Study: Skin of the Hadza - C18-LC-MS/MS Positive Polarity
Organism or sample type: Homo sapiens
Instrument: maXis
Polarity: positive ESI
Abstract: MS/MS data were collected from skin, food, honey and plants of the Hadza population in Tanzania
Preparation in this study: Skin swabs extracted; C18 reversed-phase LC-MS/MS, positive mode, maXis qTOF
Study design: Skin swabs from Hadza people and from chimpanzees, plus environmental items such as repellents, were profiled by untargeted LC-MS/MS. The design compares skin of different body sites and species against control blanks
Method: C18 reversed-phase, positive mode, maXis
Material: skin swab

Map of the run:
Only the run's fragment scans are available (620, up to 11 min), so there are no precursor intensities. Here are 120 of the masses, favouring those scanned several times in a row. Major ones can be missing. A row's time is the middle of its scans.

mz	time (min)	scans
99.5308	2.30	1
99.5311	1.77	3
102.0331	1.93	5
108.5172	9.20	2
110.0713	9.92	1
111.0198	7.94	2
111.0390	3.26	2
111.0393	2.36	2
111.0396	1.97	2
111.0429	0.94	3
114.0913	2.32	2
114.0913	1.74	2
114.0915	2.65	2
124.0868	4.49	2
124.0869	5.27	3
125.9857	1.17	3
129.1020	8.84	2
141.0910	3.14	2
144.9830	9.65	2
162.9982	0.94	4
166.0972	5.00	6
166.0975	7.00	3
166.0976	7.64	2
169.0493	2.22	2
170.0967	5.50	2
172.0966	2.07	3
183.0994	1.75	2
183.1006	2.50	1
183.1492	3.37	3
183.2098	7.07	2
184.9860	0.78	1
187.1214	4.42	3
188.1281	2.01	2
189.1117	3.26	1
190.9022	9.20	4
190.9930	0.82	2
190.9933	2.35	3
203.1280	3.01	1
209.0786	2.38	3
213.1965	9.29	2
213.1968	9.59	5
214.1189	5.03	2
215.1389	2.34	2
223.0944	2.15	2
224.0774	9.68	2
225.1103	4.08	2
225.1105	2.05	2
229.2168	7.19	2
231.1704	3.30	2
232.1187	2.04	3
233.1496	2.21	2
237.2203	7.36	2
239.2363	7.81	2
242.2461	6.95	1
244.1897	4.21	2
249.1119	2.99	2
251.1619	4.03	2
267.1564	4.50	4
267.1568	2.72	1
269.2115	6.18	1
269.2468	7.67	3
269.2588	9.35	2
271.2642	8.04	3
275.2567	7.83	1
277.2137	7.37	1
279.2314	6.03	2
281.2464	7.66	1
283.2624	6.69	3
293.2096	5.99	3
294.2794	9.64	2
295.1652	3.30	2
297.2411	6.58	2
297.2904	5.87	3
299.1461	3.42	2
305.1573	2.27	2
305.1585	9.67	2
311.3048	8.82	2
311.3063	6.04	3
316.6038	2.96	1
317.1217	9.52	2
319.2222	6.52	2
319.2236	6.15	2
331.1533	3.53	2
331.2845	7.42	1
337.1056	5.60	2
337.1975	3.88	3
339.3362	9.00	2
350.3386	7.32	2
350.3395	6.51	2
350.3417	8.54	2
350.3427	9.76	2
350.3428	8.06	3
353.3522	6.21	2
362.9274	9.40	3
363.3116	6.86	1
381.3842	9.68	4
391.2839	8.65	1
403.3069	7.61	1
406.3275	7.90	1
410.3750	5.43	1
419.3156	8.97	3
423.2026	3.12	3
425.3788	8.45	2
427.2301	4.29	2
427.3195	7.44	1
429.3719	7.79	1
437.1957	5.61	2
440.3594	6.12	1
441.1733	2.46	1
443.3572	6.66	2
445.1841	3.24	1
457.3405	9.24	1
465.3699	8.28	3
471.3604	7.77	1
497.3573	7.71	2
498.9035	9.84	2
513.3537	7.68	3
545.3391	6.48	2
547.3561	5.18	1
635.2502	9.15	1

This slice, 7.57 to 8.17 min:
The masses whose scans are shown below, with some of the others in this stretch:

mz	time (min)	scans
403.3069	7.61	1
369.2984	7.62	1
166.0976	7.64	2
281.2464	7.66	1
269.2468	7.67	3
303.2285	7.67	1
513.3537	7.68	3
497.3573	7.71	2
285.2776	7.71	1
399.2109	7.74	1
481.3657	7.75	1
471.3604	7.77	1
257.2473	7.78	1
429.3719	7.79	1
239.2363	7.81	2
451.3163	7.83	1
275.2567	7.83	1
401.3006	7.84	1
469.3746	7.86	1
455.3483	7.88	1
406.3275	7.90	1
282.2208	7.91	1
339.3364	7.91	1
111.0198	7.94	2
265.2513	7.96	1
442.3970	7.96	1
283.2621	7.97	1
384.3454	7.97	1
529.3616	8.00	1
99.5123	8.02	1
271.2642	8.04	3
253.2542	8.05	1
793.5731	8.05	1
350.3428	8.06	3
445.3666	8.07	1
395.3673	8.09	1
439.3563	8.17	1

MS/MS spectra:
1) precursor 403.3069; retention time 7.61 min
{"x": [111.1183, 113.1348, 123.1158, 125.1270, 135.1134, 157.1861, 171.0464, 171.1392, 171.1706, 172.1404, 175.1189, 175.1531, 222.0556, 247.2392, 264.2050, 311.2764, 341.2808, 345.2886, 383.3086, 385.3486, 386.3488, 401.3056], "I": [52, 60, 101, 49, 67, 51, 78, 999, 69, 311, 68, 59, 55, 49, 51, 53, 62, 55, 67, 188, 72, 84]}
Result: [M+H]+ of C22H42O6; a weak lead is Triethylene glycol bis(2-ethylhexanoate), CCCCC(CC)C(=O)OCCOCCOCCOC(=O)C(CC)CCCC or something close to it.
Candidates for C22H42O6 [M+H]+, with the chance of each: 0.13 Triethylene glycol bis(2-ethylhexanoate), CCCCC(CC)C(=O)OCCOCCOCCOC(=O)C(CC)CCCC; 0.87 none of these
Fragment ions: 171.1392: C10H19O2+; 111.1183: C8H15+

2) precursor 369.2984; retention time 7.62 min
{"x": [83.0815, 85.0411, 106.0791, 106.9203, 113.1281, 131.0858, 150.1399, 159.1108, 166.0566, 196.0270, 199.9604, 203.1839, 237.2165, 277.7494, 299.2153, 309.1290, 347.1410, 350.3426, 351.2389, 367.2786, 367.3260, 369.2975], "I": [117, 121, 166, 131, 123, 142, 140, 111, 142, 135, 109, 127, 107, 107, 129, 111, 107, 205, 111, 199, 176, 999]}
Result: Ion formula probably C20H42NaO4+. Another ion of the same compound would help confirm this. Some main peaks are unassigned, so the spectrum may be mixed.

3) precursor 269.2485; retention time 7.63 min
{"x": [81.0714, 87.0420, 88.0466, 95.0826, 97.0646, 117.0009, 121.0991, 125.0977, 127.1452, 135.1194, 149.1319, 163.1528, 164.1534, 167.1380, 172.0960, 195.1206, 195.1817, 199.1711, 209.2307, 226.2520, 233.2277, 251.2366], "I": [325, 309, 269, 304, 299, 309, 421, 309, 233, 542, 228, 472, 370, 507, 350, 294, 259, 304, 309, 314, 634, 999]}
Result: Ion formula C17H33O2+; adduct and structure open. Some main peaks are unassigned, so the spectrum may be mixed.

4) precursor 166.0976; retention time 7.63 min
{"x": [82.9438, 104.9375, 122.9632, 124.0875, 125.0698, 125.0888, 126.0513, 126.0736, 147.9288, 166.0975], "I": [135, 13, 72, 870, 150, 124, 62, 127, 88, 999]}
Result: Ion C8H12N3O+, likely [M+H]+ of C8H11N3O; structure open. This scan alone may not settle the call.
Fragment ions: 166.0975: C8H12N3O+ precursor; 124.0875: C6H10N3+ (loss of C2H2O)

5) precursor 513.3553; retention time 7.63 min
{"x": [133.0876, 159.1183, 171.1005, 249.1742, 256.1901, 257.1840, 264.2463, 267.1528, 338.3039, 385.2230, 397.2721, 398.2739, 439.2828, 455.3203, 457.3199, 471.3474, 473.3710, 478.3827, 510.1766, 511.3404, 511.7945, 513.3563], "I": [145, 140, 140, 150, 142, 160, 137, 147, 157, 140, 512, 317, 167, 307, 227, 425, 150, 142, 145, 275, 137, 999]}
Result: Neutral losses: C2H2O to 471.3474. Small ions: 159.1183 C12H15+.

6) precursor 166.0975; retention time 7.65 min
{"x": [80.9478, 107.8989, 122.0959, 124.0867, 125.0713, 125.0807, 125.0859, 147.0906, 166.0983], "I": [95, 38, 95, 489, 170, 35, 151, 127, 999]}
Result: Ion formula C8H12N3O+; adduct and structure open. Class: Organonitrogen compounds. This scan alone may not settle the call.
Fragment ions: 166.0983: C8H12N3O+ precursor; 125.0713: C6H9N2O+ (loss of C2H3N); 124.0867: C6H10N3+ (loss of C2H2O)

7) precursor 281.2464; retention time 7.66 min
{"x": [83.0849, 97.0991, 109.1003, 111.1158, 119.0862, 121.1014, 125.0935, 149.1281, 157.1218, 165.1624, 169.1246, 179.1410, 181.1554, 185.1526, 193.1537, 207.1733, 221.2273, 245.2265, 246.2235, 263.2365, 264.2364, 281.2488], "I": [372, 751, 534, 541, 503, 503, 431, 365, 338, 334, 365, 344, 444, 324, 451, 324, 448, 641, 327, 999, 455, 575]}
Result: Ion formula probably C18H33O2+.

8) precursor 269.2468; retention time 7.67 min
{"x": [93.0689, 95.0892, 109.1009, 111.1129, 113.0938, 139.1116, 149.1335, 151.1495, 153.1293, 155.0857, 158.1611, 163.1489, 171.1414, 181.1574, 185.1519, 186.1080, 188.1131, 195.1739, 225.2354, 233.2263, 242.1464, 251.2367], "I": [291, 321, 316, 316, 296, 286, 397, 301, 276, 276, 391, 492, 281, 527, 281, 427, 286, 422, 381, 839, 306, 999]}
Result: Neutral losses: H2O to 251.2367, 2 H2O to 233.2263. Small ions: 151.1495 C11H19+.

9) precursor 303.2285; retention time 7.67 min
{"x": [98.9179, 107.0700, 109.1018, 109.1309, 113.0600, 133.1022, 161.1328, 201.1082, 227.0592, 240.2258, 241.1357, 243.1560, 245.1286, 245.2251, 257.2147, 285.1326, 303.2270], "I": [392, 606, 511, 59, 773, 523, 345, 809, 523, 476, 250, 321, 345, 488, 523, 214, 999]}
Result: Small ions: 109.1018 C8H13+, 107.0700 C4H11O3+.

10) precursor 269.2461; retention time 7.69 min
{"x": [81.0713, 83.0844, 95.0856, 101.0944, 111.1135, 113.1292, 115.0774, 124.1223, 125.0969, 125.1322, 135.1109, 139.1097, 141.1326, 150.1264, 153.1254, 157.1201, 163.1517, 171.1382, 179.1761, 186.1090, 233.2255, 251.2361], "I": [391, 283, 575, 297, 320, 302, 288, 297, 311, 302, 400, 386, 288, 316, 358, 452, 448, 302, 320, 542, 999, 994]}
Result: Neutral losses: H2O to 251.2361, 2 H2O to 233.2255. Candidate ion formulas, none certain: C17H33O2+ 0.66. If C17H33O2+: fragment formulas: 251.2361 C17H31O+, 233.2255 C17H29+, 171.1382 C10H19O2+, 125.1322 C9H17+, 125.0969 C8H13O+, 95.0856 C7H11+, 83.0844 C6H11+, 81.0713 C6H9+.

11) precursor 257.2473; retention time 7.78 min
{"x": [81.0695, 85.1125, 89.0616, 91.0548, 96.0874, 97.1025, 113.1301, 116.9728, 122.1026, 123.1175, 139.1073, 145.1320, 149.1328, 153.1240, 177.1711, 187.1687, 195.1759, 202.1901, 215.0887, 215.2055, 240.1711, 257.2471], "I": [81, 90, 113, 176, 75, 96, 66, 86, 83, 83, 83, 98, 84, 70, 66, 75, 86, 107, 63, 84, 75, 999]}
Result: Ion formula probably C16H33O2+.

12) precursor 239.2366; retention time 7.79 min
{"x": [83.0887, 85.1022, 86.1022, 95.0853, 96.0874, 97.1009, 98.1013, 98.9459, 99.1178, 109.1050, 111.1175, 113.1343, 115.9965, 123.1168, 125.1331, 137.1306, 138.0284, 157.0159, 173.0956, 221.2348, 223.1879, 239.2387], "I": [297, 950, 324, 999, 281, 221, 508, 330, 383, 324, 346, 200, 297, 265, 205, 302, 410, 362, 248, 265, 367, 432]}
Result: Ion formula probably C16H31O+. Some main peaks are unassigned, so the spectrum may be mixed.

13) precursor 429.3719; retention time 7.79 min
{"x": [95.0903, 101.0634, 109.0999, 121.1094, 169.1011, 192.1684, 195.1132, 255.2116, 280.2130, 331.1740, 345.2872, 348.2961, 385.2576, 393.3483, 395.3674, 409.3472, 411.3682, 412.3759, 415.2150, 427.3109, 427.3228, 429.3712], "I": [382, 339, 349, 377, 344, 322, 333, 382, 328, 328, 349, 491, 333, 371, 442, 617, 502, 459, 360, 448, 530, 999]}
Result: Ion formula probably C29H49O2+. The call may need more than this one scan. Some main peaks are unassigned, so the spectrum may be mixed.

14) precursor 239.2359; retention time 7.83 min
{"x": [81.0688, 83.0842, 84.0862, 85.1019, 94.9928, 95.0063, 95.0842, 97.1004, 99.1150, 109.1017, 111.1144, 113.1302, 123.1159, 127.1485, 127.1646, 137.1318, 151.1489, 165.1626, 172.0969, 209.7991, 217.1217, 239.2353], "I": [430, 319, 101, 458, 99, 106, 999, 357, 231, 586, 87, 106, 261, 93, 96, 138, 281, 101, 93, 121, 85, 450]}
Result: Ion C16H31O+, likely [M+H-H2O]+ of C16H32O2; structure open. Class: Fatty Acyls. This scan alone may not settle the call.
Fragment ions: 239.2353: C16H31O+ precursor; 151.1489: C11H19+ (loss of C5H12O); 137.1318: C10H17+; 127.1485: C9H19+; 123.1159: C9H15+; 109.1017: C8H13+; 97.1004: C7H13+; 85.1019: C6H13+; 81.0688: C6H9+

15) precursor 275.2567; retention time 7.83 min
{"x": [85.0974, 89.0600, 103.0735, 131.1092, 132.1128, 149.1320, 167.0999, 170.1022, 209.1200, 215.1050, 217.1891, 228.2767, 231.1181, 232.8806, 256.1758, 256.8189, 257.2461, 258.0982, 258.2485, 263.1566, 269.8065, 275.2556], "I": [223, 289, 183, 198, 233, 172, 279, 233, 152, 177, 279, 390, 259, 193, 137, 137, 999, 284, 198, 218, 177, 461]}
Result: Ion formula probably C16H35O3+. This scan alone may not settle the call. Some main peaks are unassigned, so the spectrum may be mixed.

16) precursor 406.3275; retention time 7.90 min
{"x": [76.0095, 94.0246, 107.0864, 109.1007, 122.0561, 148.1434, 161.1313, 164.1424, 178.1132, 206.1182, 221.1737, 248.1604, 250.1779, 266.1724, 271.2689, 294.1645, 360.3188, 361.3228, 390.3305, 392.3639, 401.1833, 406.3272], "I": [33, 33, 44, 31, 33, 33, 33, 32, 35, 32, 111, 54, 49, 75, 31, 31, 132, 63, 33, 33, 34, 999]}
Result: Ion formula probably C23H45NNaO3+. Another ion of the same compound would help confirm this.

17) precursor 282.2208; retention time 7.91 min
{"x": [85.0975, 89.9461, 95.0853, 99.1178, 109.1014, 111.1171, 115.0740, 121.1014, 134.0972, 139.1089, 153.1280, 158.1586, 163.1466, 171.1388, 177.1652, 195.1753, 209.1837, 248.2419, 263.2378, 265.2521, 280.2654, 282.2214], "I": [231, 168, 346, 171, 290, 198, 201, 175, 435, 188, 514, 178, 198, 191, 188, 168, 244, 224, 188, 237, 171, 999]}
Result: Small ions: 134.0972 C9H12N+, 121.1014 C9H13+, 111.1171 C8H15+, 109.1014 C8H13+, 99.1178 C7H15+.

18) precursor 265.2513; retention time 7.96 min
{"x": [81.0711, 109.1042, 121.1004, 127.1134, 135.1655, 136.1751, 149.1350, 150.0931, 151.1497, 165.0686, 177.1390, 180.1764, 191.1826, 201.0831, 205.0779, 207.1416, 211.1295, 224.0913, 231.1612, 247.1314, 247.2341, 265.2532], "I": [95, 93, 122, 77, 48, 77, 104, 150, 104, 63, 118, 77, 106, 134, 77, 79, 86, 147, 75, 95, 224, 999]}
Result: Ion formula probably C18H33O+. This scan alone may not settle the call.

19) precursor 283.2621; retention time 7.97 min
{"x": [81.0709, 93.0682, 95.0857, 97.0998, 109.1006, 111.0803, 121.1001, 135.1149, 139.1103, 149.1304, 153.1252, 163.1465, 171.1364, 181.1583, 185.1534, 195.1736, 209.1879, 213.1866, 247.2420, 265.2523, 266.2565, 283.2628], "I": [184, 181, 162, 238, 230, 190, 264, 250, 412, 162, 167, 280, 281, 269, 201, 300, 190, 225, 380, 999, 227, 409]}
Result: Ion formula C18H35O2+; adduct and structure open. This scan alone may not settle the call.

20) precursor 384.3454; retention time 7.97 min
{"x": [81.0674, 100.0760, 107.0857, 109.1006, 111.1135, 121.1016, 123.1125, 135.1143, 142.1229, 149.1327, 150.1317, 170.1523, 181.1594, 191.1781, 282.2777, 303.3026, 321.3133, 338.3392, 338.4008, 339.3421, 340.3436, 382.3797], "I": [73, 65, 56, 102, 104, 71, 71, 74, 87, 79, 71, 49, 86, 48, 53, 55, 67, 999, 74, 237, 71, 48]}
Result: Ion formula C23H46NO3+; adduct and structure open. This scan alone may not settle the call.

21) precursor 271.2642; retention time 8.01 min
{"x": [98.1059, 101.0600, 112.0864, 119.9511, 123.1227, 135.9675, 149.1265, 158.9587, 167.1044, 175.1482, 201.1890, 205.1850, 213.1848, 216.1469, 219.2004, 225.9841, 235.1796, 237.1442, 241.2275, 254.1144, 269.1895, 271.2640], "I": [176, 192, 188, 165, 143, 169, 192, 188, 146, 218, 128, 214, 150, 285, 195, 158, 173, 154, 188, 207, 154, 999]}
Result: Ion formula probably C17H35O2+. Some main peaks are unassigned, so the spectrum may be mixed.

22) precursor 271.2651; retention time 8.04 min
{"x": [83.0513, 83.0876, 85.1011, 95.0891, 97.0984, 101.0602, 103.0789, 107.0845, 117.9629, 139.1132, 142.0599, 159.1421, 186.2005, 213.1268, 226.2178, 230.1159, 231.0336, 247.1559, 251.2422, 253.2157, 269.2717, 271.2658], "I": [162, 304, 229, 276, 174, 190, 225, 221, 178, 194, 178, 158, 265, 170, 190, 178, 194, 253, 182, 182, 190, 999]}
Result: Ion formula probably C17H35O2+. This scan alone may not settle the call. Some main peaks are unassigned, so the spectrum may be mixed.

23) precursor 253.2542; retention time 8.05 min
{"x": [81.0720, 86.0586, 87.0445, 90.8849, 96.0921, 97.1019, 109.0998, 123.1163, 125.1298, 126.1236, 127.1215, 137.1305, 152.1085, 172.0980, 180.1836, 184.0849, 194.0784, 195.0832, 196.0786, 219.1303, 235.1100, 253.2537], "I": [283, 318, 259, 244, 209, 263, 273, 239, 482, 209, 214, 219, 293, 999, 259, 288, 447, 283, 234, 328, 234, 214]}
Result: Small ions: 97.1019 C7H13+.

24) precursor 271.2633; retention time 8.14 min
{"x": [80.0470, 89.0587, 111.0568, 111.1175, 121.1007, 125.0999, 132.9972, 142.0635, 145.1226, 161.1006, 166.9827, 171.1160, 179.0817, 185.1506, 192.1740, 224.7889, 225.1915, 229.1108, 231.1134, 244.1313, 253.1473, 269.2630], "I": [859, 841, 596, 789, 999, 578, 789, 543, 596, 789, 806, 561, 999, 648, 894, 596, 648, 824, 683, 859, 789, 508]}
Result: Small ions: 111.1175 C8H15+, 89.0587 C4H9O2+.

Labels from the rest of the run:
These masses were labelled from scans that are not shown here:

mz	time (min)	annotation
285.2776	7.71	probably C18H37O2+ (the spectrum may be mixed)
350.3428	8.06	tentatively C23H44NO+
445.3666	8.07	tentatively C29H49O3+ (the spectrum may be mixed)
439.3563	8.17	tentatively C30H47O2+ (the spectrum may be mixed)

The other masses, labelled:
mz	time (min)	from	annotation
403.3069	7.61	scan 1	tentatively Triethylene glycol bis(2-ethylhexanoate) or an isomer, C22H42O6 [M+H]+, usually a lab contaminant
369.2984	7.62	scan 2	tentatively C20H42NaO4+ (the spectrum may be mixed)
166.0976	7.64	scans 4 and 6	probably C8H11N3O [M+H]+
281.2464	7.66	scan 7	tentatively C18H33O2+
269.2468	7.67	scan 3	probably C17H33O2+ (the spectrum may be mixed)
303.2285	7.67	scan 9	no label
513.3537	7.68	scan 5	no label
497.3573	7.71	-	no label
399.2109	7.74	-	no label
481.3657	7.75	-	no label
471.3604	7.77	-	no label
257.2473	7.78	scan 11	tentatively C16H33O2+
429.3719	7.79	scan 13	tentatively C29H49O2+ (the spectrum may be mixed)
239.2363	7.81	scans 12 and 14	probably C16H32O2 [M+H-H2O]+
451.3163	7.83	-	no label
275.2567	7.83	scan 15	tentatively C16H35O3+ (the spectrum may be mixed)
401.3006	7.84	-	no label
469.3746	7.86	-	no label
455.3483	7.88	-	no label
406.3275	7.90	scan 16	tentatively C23H45NNaO3+
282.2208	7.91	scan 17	no label
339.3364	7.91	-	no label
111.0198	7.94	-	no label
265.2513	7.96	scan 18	tentatively C18H33O+
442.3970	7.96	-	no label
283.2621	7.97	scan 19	probably C18H35O2+
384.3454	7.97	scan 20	probably C23H46NO3+
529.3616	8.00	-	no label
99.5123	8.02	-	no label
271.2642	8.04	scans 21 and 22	tentatively C17H35O2+ (the spectrum may be mixed)
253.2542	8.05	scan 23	no label
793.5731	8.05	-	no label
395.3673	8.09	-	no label